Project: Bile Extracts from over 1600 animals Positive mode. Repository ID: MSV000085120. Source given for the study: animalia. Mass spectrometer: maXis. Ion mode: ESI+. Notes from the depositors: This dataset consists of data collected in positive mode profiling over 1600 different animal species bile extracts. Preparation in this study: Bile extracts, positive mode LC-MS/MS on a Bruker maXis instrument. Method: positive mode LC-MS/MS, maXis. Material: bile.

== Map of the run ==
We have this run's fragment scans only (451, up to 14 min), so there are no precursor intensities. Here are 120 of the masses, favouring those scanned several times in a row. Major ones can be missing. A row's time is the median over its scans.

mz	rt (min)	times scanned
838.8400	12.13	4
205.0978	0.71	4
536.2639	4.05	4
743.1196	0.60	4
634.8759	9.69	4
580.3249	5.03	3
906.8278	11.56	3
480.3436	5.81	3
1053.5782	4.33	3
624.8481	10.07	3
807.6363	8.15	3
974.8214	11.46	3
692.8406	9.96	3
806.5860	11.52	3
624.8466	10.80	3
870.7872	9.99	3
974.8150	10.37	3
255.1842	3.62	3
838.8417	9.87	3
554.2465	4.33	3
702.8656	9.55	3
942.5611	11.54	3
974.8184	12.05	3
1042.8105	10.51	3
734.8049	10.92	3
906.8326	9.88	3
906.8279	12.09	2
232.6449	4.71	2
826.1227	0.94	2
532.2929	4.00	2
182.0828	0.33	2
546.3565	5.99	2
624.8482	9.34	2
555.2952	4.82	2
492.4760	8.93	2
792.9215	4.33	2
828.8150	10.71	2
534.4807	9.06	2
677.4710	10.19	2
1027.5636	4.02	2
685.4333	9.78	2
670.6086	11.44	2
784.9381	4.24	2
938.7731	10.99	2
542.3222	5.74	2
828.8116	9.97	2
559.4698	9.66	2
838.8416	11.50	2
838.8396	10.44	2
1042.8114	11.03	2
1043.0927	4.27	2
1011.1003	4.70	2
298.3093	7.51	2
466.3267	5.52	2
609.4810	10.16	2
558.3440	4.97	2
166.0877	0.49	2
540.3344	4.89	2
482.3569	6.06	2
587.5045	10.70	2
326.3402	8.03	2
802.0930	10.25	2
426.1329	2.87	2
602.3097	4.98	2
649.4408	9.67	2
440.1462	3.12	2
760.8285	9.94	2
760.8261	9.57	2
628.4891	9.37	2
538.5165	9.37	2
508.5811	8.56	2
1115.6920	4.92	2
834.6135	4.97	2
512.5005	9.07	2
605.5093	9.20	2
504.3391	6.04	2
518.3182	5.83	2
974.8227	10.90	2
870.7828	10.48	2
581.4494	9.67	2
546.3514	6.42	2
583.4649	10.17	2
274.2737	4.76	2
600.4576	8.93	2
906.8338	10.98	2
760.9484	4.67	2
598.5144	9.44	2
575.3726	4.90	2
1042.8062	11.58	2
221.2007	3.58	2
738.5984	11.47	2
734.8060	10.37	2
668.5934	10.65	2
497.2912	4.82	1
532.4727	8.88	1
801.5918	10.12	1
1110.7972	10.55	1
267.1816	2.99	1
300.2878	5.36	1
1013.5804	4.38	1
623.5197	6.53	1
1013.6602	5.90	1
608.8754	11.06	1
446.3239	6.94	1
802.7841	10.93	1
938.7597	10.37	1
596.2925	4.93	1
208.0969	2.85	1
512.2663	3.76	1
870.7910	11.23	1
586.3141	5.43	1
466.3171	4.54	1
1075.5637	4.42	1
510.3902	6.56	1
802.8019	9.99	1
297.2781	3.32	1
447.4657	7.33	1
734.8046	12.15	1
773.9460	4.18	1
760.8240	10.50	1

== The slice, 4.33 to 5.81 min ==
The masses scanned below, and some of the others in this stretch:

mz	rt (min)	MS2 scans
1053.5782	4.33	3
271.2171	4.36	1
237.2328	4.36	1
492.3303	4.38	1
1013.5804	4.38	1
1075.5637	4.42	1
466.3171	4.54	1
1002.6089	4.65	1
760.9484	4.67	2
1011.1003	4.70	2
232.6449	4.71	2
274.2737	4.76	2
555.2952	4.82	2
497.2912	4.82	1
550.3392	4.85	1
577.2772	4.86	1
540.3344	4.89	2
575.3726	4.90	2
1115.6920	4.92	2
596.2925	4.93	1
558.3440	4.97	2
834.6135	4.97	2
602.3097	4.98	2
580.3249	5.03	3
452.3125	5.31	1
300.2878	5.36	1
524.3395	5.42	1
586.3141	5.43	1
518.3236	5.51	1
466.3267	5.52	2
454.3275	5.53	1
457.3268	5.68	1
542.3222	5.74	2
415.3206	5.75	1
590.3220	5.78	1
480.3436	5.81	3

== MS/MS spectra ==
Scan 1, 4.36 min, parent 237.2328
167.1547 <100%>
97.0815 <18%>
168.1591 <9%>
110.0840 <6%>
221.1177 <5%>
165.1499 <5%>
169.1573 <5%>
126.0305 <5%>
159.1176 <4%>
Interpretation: Candidate ion formulas, none certain: C15H29N2+ 0.36. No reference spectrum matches.

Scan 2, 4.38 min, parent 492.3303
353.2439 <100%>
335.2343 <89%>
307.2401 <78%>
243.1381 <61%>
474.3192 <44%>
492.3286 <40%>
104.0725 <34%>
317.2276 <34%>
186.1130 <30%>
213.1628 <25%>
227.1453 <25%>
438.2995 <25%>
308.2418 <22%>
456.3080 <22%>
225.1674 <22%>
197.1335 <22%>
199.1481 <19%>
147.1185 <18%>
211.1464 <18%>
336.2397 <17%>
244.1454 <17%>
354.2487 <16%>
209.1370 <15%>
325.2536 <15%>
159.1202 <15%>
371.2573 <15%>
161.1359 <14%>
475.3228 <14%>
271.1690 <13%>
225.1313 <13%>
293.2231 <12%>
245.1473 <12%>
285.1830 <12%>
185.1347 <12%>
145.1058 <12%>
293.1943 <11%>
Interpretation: C28H46NO6+; most likely C28H45NO6 as [M+H]+. No structure assigned. Confidence 0.86.
Chance of each structure for C28H45NO6 [M+H]+:
  CC(CCC(=O)NCCCC(=O)O)C1CCC2C3C(O)CC4CC(O)CCC4(C)C3CC(=O)C12C (in silico): 0.13
  none of these: 0.87
Peaks:
  m/z 492.3286 C28H46NO6+ (precursor)
  m/z 474.3192 C28H44NO5+ loss of H2O
  m/z 456.3080 C28H42NO4+ loss of 2 H2O
  m/z 438.2995 C28H40NO3+ loss of 3 H2O
  m/z 371.2573 C24H35O3+
  m/z 325.2536 C23H33O+
  m/z 293.1943 C14H29O6+
  m/z 285.1830 C19H25O2+
  m/z 271.1690 C18H23O2+
  m/z 243.1381 C16H19O2+
  m/z 227.1453 C16H19O+
  m/z 225.1313 C9H21O6+
  m/z 213.1628 C16H21+
  m/z 211.1464 C16H19+
  m/z 209.1370 C9H21O5+
  m/z 199.1481 C15H19+
  m/z 197.1335 C15H17+
  m/z 186.1130 C9H16NO3+
  m/z 185.1347 C14H17+
  m/z 147.1185 C11H15+
  m/z 104.0725 C4H10NO2+

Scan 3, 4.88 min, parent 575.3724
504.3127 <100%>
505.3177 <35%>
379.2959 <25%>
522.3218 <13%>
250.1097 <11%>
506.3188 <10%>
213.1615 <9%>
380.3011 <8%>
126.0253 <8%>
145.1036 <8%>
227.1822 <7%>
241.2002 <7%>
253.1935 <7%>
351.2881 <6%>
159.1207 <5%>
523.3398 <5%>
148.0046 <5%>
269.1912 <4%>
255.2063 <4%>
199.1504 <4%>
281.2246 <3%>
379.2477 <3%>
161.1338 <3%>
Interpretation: Ion formula probably C29H55N2O7S+. A better scan would help confirm this. Confidence 0.72.
Chance of each structure for C29H51NO7S [M+NH4]+:
  CC(CCCC(C)C1CCC2C3C(O)CC4CC(O)CCC4(C)C3CC(O)C12C)C(=O)NCCS(=O)(=O)O: 0.25
  CC(CCC(=O)N(CCS(=O)(=O)O)C(C)C)C1CCC2C3C(O)CC4CC(O)CCC4(C)C3CC(O)C12C: 0.04
  CC(CCCC(C)C1CCC2C3C(O)CC4CC(O)CC(O)C4(C)C3CCC12C)C(=O)NCCS(=O)(=O)O: 0.04
  none of these: 0.67
Peaks:
  m/z 523.3398 C25H51N2O7S+ loss of C4H4
  m/z 522.3218 C29H48NO5S+ loss of 2 H2O + NH3
  m/z 504.3127 C29H46NO4S+
  m/z 255.2063 C14H27N2O2+
  m/z 241.2002 C15H29S+
  m/z 213.1615 C11H21N2O2+
  m/z 159.1207 C9H19S+

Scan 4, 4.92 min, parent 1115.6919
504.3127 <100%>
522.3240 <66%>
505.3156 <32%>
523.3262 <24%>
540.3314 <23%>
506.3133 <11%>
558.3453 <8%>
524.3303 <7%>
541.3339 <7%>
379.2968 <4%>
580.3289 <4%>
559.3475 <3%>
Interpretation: Composition C58H103N2O14S2+; not identified further.

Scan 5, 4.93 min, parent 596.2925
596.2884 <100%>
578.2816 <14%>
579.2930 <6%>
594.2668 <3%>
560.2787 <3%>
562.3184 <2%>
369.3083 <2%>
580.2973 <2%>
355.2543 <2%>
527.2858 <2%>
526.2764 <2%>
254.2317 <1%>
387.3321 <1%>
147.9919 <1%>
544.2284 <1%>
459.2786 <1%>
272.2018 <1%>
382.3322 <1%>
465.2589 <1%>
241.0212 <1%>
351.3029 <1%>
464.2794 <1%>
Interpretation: Losses from the precursor: H2O to 578.2816, 2 H2O to 560.2787. Formula: undetermined. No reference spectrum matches.

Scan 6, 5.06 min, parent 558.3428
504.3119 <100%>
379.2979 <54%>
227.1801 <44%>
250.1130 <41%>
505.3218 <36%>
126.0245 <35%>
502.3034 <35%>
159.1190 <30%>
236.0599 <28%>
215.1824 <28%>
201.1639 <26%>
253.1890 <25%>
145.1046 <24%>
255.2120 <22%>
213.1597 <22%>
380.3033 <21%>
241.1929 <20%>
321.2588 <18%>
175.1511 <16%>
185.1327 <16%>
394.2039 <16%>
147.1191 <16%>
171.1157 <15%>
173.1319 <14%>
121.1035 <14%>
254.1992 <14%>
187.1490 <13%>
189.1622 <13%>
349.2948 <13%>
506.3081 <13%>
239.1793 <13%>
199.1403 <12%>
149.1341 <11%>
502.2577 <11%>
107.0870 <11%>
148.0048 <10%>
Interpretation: [M+H]+ of C29H51NO7S; a weak lead is CC(CCCC(C)C1CCC2C3C(O)CC4CC(O)CCC4(C)C3CC(O)C12C)C(=O)NCCS(=O)(=O)O or something close to it. Confidence 0.51. Likely class: Steroids and steroid derivatives.
Chance of each structure for C29H51NO7S [M+H]+:
  CC(CCCC(C)C1CCC2C3C(O)CC4CC(O)CCC4(C)C3CC(O)C12C)C(=O)NCCS(=O)(=O)O: 0.30
  none of these: 0.70
Peaks:
  m/z 505.3218 C26H49O7S+ loss of C3H3N
  m/z 504.3119 C29H46NO4S+ loss of 3 H2O
  m/z 379.2979 C27H39O+
  m/z 321.2588 C21H37S+
  m/z 250.1130 C10H20NO4S+
  m/z 239.1793 C18H23+
  m/z 236.0599 C8H14NO5S+
  m/z 227.1801 C17H23+
  m/z 201.1639 C15H21+
  m/z 189.1622 C14H21+
  m/z 187.1490 C14H19+
  m/z 185.1327 C14H17+
  m/z 175.1511 C10H23S+
  m/z 173.1319 C13H17+
  m/z 171.1157 C13H15+
  m/z 149.1341 C11H17+
  m/z 145.1046 C8H17S+
  m/z 121.1035 C9H13+
  m/z 107.0870 C8H11+

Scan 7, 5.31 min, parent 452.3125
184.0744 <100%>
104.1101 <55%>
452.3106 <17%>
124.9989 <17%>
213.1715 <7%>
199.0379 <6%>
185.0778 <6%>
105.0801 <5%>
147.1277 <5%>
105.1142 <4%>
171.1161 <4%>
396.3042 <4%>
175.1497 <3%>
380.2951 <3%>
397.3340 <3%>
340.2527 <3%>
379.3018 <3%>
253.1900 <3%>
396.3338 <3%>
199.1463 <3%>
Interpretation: A weak lead: LPC O-14:1, C22H46NO6P, [M+H]+. Confidence 0.54.
Peaks:
  m/z 452.3106 C22H47NO6P+ (precursor)
  m/z 124.9989 C2H6O4P+

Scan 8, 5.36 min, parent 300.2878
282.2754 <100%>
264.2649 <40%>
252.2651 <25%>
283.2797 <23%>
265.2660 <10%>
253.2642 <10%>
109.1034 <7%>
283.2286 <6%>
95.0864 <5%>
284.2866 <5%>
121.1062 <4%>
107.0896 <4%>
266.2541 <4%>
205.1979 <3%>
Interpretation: Composition C18H38NO2+; not identified further. A better scan would help confirm this.

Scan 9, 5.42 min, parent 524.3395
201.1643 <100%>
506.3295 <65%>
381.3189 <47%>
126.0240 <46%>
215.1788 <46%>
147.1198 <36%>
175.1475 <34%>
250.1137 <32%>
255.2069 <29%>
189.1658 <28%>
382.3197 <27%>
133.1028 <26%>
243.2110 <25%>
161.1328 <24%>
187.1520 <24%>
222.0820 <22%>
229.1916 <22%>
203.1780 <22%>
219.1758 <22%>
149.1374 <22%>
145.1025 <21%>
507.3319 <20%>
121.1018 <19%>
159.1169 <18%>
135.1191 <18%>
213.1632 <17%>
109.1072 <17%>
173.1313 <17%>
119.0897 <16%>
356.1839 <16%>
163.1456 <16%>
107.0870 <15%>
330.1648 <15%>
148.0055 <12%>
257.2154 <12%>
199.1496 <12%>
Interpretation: [M+H-H2O]+ of C29H51NO6S; a weak lead is 3alpha,7alpha-dihydroxy-5beta-cholestan-26-oyl taurine, CC(CCCC(C)C1CCC2C3C(O)CC4CC(O)CCC4(C)C3CCC12C)C(=O)NCCS(=O)(=O)O or something close to it. Confidence 0.51. Likely class: Steroids and steroid derivatives.
Chance of each structure for C29H51NO6S [M+H-H2O]+:
  3alpha,7alpha-dihydroxy-5beta-cholestan-26-oyl taurine, CC(CCCC(C)C1CCC2C3C(O)CC4CC(O)CCC4(C)C3CCC12C)C(=O)NCCS(=O)(=O)O: 0.41
  none of these: 0.59
Peaks:
  m/z 506.3295 C29H48NO4S+ loss of H2O
  m/z 250.1137 C10H20NO4S+
  m/z 243.2110 C18H27+
  m/z 222.0820 C8H16NO4S+
  m/z 215.1788 C16H23+
  m/z 213.1632 C16H21+
  m/z 203.1780 C15H23+
  m/z 201.1643 C15H21+
  m/z 199.1496 C15H19+
  m/z 187.1520 C11H23S+
  m/z 175.1475 C13H19+
  m/z 173.1313 C13H17+
  m/z 161.1328 C12H17+
  m/z 159.1169 C12H15+
  m/z 148.0055 C4H6NO3S+
  m/z 147.1198 C8H19S+
  m/z 145.1025 C11H13+
  m/z 135.1191 C10H15+
  m/z 133.1028 C10H13+
  m/z 126.0240 C2H8NO3S+
  m/z 121.1018 C9H13+
  m/z 119.0897 C6H15S+
  m/z 107.0870 C8H11+

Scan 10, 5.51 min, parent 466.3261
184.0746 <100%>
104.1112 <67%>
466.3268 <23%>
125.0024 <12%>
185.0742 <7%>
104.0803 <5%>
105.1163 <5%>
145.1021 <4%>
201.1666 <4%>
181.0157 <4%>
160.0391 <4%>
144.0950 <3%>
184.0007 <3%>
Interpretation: A weak lead: LPC O-15:1, C23H48NO6P, [M+H]+. Confidence 0.81.
Peaks:
  m/z 466.3268 C23H49NO6P+ (precursor)
  m/z 201.1666 C15H21+
  m/z 145.1021 C11H13+

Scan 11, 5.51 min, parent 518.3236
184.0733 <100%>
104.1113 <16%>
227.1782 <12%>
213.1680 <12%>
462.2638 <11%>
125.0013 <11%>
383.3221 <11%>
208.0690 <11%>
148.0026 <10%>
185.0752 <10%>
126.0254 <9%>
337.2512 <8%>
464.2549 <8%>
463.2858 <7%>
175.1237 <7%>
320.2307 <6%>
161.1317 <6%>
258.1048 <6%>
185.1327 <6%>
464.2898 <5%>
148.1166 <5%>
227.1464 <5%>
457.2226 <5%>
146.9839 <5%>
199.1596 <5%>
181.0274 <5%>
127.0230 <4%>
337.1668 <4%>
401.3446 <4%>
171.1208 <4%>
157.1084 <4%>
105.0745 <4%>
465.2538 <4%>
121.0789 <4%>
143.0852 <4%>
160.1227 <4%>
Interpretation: Ion formula probably C26H49NO7P+. Confidence 0.60. Likely class: Glycerophospholipids.
Peaks:
  m/z 464.2898 C26H43NO4P+ loss of 3 H2O
  m/z 463.2858 C23H44O7P+ loss of C3H5N
  m/z 462.2638 C22H41NO7P+ loss of C4H8
  m/z 227.1782 C17H23+
  m/z 227.1464 C16H19O+
  m/z 185.1327 C14H17+
  m/z 184.0733 C5H15NO4P+
  m/z 161.1317 C12H17+
  m/z 146.9839 C4H4O4P+
  m/z 125.0013 C2H6O4P+

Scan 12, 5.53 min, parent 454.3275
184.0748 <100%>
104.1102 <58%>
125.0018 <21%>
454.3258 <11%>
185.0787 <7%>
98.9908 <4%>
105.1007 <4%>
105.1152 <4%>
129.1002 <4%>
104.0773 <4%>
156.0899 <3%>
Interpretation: Probably LPC O-14:0, C22H48NO6P, as [M+H]+. A better scan would help confirm this. Confidence 0.73.
Peaks:
  m/z 454.3258 C22H49NO6P+ (precursor)
  m/z 125.0018 C2H6O4P+

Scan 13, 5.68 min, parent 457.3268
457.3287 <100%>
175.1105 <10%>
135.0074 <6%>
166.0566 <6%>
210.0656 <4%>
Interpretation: Ion formula probably C29H45O4+. A better scan would help confirm this. Confidence 0.76.
Chance of each structure for C29H44O4 [M+H]+:
  CC(C)=CCCC1=C2C(CC3(C)C2CC(O)C2C4(C)CCC(O)C(C)C4CCC23C)OC1=O: 0.30
  CC(C)=CCCC1=C2C(C)C(OC1=O)C1(C)C2CC(O)C2C1CCC1C(C)C(O)CCC12C: 0.03
  none of these: 0.67
Peaks:
  m/z 457.3287 C29H45O4+ (precursor)
  m/z 175.1105 C12H15O+

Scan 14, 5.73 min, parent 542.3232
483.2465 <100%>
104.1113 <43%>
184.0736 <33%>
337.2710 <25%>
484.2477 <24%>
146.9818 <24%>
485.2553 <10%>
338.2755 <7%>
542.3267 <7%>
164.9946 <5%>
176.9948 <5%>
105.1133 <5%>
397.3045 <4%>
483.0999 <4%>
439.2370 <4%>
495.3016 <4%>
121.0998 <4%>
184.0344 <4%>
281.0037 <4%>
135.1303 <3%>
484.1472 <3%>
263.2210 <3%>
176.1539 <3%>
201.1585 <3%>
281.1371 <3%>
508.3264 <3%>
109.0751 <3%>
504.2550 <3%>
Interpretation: C26H50NNaO7P+; most likely C26H50NO7P as [M+Na]+. No structure assigned. Confidence 0.95. Likely class: Glycerophospholipids.
Peaks:
  m/z 542.3267 C26H50NNaO7P+ (precursor)
  m/z 483.2465 C23H41NaO7P+ loss of C3H9N
  m/z 146.9818 C2H5NaO4P+

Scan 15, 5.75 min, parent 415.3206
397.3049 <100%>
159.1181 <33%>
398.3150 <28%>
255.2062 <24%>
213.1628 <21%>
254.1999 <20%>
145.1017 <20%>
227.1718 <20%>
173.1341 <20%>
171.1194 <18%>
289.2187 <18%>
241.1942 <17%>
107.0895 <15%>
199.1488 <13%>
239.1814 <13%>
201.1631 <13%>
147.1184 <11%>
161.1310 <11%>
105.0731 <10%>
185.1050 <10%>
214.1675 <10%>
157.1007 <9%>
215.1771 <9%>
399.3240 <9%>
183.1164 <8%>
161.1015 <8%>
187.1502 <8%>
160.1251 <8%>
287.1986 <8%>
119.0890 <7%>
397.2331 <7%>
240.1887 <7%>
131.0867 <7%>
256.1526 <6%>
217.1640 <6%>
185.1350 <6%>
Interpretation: Composition C27H43O3+; not identified further. Confidence 1.00.
Peaks:
  m/z 289.2187 C19H29O2+
  m/z 287.1986 C19H27O2+
  m/z 241.1942 C18H25+
  m/z 239.1814 C18H23+
  m/z 213.1628 C16H21+
  m/z 201.1631 C15H21+
  m/z 199.1488 C15H19+
  m/z 187.1502 C14H19+
  m/z 185.1350 C14H17+
  m/z 183.1164 C14H15+
  m/z 173.1341 C13H17+
  m/z 171.1194 C13H15+
  m/z 159.1181 C12H15+
  m/z 157.1007 C12H13+
  m/z 147.1184 C11H15+
  m/z 145.1017 C11H13+
  m/z 131.0867 C10H11+

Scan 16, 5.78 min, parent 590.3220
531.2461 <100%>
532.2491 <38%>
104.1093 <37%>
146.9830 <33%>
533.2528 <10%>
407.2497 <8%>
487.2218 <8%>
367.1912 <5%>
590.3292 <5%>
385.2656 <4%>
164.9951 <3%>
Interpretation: A weak lead: LPC 22:6, C30H50NO7P, [M+Na]+. Confidence 0.61.
Peaks:
  m/z 590.3292 C30H50NNaO7P+ (precursor)
  m/z 531.2461 C27H41NaO7P+ loss of C3H9N
  m/z 487.2218 C25H37NaO6P+

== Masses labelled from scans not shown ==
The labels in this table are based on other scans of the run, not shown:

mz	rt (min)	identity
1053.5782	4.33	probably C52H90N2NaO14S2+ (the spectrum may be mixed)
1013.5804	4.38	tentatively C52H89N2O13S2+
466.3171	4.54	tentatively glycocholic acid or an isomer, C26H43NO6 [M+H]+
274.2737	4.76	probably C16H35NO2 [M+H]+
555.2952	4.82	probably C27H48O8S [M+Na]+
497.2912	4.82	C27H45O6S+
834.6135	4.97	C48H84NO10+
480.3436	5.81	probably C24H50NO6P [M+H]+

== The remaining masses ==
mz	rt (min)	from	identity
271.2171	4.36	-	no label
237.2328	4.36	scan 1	no label
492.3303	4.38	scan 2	probably C28H45NO6 [M+H]+
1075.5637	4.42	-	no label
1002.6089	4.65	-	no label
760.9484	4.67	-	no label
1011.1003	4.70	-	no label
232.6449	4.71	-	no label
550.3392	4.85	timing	probably [M+NH4]+ of the molecule that gives 555.2952 (C27H48O8S)
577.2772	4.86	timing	probably [M+2Na-H]+ of the molecule that gives 555.2952 (C27H48O8S)
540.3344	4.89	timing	probably [M+H-H2O]+ of the molecule that gives 558.3440 (C29H51NO7S)
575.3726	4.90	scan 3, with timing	probably [M+NH4]+ of the molecule that gives 558.3440 (C29H51NO7S)
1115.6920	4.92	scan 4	probably C58H103N2O14S2+
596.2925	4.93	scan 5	no label
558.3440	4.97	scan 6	tentatively CC(CCCC(C)C1CCC2C3C(O)CC4CC(O)CCC4(C)C3CC(O)C12C)C(=O)NCCS(=O)(=O)O or an isomer, C29H51NO7S [M+H]+
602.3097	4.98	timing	probably [M+2Na-H]+ of the molecule that gives 558.3440 (C29H51NO7S)
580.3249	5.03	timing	probably [M+Na]+ of the molecule that gives 558.3440 (C29H51NO7S)
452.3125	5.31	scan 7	tentatively LPC O-14:1, C22H46NO6P [M+H]+
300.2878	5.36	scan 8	probably C18H38NO2+
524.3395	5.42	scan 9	tentatively 3alpha,7alpha-dihydroxy-5beta-cholestan-26-oyl taurine or an isomer, C29H51NO6S [M+H-H2O]+
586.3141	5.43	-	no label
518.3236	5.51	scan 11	tentatively C26H49NO7P+
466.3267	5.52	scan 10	tentatively LPC O-15:1, C23H48NO6P [M+H]+
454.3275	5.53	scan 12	likely LPC O-14:0, C22H48NO6P [M+H]+
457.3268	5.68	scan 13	tentatively C29H45O4+
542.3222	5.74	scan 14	probably C26H50NO7P [M+Na]+
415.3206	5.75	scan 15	C27H43O3+
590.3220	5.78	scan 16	tentatively LPC 22:6, C30H50NO7P [M+Na]+

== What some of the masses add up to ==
- At 4.82 min, 3 masses probably come from one molecule, C27H48O8S: 555.2952 [M+Na]+, 550.3392 [M+NH4]+ and 577.2772 [M+2Na-H]+.
- At 4.97 min, 5 masses probably come from one molecule, tentatively CC(CCCC(C)C1CCC2C3C(O)CC4CC(O)CCC4(C)C3CC(O)C12C)C(=O)NCCS(=O)(=O)O or an isomer (C29H51NO7S): 558.3440 [M+H]+, 580.3249 [M+Na]+, 575.3726 [M+NH4]+, 540.3344 [M+H-H2O]+ and 602.3097 [M+2Na-H]+.